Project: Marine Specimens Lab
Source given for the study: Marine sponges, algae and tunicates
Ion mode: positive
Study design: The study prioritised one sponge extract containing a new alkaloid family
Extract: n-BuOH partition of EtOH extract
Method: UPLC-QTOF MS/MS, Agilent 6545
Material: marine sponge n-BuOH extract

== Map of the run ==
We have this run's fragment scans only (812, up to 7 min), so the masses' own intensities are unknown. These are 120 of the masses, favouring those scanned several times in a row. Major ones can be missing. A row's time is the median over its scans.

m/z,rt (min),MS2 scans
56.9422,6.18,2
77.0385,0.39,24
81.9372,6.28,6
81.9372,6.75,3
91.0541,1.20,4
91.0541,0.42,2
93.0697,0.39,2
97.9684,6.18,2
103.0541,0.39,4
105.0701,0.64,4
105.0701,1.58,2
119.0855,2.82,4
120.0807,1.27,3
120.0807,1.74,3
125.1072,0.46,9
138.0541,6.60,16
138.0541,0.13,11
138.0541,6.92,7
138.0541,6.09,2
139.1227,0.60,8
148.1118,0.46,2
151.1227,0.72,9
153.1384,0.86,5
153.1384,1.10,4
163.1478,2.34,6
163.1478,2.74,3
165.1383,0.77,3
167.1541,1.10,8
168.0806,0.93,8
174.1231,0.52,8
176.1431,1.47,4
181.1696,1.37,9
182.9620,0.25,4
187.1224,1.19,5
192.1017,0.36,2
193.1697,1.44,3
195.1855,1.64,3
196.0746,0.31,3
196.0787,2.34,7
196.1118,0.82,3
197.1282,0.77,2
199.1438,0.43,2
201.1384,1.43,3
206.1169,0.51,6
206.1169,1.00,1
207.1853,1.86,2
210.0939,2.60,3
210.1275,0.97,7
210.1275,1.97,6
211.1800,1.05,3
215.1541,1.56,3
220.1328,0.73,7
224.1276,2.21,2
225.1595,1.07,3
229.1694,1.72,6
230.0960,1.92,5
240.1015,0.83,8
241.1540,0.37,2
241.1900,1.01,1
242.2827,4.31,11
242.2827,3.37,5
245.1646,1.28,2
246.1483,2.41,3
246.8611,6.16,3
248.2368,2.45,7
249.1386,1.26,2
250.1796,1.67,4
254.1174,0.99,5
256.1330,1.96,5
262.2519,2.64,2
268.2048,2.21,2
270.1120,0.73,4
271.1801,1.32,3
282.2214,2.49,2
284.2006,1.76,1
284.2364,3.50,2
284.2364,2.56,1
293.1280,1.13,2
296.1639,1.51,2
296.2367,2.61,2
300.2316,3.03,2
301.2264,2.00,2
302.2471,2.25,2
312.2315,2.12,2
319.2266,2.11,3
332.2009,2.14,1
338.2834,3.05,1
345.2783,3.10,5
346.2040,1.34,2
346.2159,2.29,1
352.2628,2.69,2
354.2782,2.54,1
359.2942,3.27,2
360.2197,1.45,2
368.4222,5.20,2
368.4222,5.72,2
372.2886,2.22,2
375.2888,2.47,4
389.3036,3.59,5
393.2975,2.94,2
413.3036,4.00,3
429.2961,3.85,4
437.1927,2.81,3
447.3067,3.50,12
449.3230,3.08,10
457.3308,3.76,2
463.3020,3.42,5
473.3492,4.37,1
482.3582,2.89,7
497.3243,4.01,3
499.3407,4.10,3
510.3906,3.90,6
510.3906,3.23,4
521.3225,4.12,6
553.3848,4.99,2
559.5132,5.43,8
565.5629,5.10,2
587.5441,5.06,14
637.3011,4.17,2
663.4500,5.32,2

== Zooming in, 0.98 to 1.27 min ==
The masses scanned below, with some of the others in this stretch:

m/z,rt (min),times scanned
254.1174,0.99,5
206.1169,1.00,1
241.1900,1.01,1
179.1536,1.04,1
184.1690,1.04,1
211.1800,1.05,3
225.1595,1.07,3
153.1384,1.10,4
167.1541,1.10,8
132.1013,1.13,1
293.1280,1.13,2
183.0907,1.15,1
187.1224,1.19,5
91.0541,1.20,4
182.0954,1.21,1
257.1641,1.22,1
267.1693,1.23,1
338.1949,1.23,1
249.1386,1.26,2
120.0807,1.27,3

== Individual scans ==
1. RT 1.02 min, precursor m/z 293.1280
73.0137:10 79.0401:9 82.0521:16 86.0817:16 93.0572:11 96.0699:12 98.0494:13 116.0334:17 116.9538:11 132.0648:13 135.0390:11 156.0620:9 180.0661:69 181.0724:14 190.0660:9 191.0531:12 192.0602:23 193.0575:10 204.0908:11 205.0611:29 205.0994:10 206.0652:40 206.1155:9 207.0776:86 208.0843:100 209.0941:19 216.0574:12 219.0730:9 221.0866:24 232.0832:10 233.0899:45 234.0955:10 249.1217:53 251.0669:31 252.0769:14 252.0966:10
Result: Small ions: 132.0648 C5H10NO3+, 116.0334 C4H6NO3+.

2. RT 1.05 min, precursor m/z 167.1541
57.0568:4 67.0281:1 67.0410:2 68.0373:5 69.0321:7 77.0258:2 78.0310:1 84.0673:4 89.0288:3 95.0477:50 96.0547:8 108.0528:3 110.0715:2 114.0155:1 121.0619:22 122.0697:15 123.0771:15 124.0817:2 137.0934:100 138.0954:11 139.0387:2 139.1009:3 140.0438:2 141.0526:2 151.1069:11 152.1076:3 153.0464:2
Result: Best ion formula, uncertain: C10H19N2+. A better scan would help confirm this. Much of the strong signal is not assigned to this ion.

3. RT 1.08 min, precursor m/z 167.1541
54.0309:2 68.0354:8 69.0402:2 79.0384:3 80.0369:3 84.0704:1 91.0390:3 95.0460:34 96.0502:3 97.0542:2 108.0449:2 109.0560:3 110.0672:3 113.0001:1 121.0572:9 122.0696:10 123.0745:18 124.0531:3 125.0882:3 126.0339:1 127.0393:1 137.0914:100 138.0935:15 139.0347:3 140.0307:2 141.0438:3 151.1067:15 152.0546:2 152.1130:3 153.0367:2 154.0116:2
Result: Best ion formula, uncertain: C10H19N2+. A better scan would help confirm this. Much of the strong signal is not assigned to this ion.

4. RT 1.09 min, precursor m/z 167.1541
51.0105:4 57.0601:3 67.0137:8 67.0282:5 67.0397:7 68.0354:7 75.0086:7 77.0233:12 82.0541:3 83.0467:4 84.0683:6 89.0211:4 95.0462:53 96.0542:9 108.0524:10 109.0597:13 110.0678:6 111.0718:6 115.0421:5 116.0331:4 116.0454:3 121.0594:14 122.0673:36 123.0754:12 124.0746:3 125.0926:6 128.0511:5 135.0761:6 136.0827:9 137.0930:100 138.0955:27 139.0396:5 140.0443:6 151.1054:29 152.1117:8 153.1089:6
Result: Best ion formula, uncertain: C10H19N2+. A better scan would help confirm this. Much of the strong signal is not assigned to this ion.

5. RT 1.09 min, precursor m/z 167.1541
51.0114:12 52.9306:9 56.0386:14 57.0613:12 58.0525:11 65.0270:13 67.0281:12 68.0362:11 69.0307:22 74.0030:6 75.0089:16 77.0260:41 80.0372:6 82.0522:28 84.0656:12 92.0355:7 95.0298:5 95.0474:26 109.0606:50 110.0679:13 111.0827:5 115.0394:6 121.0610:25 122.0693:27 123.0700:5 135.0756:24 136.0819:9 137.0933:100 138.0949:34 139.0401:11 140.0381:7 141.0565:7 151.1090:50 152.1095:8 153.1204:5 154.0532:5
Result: Best ion formula, uncertain: C10H19N2+. A better scan would help confirm this. Much of the strong signal is not assigned to this ion.

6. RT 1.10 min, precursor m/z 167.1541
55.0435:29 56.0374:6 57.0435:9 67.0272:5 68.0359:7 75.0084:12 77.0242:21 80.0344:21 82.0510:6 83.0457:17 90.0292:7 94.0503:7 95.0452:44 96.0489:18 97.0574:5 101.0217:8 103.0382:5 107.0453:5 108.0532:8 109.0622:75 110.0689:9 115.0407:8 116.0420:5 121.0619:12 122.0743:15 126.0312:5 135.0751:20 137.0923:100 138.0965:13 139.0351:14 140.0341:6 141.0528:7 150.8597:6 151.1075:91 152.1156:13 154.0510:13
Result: Best ion formula, uncertain: C10H19N2+. A better scan would help confirm this. Much of the strong signal is not assigned to this ion.

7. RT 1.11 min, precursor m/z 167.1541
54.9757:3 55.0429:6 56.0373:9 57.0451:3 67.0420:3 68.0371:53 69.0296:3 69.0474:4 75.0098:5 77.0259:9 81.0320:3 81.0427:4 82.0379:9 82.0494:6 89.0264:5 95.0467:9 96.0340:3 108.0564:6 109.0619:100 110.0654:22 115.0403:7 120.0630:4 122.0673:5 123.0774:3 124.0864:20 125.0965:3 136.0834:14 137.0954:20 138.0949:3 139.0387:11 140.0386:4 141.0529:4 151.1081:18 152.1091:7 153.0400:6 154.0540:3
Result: Best ion formula, uncertain: C10H19N2+. A better scan would help confirm this. Much of the strong signal is not assigned to this ion.

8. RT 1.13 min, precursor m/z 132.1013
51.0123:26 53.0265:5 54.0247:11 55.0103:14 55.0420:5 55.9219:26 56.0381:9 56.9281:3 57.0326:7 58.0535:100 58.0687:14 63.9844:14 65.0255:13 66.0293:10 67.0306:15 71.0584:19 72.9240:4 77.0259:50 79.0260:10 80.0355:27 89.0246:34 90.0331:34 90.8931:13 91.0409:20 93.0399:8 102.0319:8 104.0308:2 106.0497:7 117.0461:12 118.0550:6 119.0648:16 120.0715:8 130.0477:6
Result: Best ion formula, uncertain: C6H14NO2+. Much of the strong signal is not assigned to this ion.

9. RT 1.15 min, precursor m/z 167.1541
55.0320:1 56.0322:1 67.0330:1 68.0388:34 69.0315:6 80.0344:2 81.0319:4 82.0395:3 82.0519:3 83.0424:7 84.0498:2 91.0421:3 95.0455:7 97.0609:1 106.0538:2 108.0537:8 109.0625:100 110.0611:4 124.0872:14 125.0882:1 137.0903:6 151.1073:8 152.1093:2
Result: Best ion formula, uncertain: C10H19N2+. A better scan would help confirm this. Much of the strong signal is not assigned to this ion.

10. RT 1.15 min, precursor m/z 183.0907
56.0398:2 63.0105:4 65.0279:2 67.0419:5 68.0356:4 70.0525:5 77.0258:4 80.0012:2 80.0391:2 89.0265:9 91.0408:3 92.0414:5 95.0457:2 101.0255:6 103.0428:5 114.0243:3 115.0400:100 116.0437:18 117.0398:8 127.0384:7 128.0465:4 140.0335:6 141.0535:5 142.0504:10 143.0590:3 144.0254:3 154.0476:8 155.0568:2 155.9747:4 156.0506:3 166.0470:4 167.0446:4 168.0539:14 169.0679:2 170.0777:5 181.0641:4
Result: Likely formula C12H10N2 ([M+H]+, ion C12H11N2+). A better scan would help confirm this. (p = 0.91).
Possible structures for C12H10N2 [M+H]+ (probability): Harman, Cc1nccc2c1[nH]c1ccccc12 0.25; Cc1[nH]ccc2c3ccccc3nc1-2 (in silico) 0.07; Marinoquinoline A, Cc1nc2ccccc2c2cc[nH]c12 0.05; other 0.63

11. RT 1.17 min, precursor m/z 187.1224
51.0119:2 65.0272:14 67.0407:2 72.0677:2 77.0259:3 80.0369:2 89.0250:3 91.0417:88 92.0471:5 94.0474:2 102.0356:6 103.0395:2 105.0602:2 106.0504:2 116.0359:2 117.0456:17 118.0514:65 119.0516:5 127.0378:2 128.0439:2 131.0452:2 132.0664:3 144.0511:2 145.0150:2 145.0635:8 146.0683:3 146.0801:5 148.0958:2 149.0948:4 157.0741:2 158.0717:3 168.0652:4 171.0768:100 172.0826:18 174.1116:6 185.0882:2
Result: Likely formula C12H14N2 ([M+H]+, ion C12H15N2+). A better scan would help confirm this. (p = 0.83).
Assigned peaks: 117.0456 C7H5N2+

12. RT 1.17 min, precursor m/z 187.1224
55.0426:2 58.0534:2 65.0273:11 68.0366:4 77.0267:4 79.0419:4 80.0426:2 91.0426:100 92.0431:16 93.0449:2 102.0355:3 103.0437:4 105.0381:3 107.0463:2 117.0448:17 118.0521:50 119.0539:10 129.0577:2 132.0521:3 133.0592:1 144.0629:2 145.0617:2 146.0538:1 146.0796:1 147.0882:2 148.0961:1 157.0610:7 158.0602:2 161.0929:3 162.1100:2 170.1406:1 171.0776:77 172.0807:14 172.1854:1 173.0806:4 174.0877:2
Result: Likely formula C12H14N2 ([M+H]+, ion C12H15N2+). A better scan would help confirm this. (p = 0.82).
Assigned peaks: 117.0448 C7H5N2+

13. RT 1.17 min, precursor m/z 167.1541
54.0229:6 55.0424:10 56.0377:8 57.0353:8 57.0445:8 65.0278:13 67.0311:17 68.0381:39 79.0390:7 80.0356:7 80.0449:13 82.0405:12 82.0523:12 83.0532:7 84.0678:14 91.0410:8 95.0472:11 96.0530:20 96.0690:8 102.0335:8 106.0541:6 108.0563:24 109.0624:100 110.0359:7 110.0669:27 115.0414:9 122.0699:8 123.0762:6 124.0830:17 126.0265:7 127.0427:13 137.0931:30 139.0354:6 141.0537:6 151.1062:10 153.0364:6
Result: The ion is C10H19N2+. A better scan would help confirm this. Much of the strong signal is not assigned to this ion.

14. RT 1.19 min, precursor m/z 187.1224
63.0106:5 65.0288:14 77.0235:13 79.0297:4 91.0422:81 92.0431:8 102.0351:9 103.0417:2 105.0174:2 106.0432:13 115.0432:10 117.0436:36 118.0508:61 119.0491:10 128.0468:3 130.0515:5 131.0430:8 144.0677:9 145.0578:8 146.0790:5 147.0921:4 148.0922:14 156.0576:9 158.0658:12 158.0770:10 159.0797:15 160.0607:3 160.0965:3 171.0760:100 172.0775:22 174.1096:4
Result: The ion is C12H15N2+. A better scan would help confirm this. Much of the strong signal is not assigned to this ion.

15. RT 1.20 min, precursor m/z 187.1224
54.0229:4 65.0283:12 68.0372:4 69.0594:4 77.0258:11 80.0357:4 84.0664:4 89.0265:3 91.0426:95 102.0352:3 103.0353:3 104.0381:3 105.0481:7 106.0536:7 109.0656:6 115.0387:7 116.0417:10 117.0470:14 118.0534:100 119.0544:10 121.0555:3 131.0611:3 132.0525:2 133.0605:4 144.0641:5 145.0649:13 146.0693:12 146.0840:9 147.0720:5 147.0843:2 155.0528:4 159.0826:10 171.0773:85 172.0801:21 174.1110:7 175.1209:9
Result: Likely formula C12H14N2 ([M+H]+, ion C12H15N2+). A better scan would help confirm this. (p = 0.83)

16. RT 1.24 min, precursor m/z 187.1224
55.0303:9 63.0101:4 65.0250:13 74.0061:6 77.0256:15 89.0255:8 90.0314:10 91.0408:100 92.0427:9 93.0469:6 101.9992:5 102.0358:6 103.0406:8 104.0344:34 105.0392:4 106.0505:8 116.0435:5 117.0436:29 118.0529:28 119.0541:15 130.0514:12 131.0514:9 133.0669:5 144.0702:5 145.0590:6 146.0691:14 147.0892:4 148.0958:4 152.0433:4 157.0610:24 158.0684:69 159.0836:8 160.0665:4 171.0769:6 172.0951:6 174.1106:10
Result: Best ion formula, uncertain: C12H15N2+. (p = 0.51).
Assigned peaks: 117.0436 C7H5N2+; 55.0303 C2H3N2+

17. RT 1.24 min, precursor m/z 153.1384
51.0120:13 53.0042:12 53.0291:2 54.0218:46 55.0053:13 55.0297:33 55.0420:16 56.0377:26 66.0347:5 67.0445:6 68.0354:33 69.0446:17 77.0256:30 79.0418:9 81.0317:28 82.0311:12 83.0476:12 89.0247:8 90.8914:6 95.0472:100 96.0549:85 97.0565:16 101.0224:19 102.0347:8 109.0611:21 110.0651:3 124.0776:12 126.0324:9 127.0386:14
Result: Small ions: 69.0446 C3H5N2+, 66.0347 C4H4N+, 55.0297 C2H3N2+.

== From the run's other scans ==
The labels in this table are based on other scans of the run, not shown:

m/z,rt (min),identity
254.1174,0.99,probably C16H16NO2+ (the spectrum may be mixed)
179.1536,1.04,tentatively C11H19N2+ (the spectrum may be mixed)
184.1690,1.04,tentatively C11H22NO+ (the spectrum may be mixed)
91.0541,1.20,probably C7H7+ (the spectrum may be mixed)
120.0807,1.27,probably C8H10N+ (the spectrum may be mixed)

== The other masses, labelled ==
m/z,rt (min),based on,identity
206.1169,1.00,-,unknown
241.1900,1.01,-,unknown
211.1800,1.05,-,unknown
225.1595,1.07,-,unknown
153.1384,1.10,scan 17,unknown
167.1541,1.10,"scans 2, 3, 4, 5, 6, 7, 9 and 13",tentatively C10H19N2+ (the spectrum may be mixed)
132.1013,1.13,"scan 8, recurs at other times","tentatively C6H14NO2+ (the spectrum may be mixed) (perhaps background, or a peak's tail)"
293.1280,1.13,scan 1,unknown
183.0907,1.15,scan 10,probably C12H10N2 [M+H]+
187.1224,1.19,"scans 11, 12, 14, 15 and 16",probably C12H14N2 [M+H]+
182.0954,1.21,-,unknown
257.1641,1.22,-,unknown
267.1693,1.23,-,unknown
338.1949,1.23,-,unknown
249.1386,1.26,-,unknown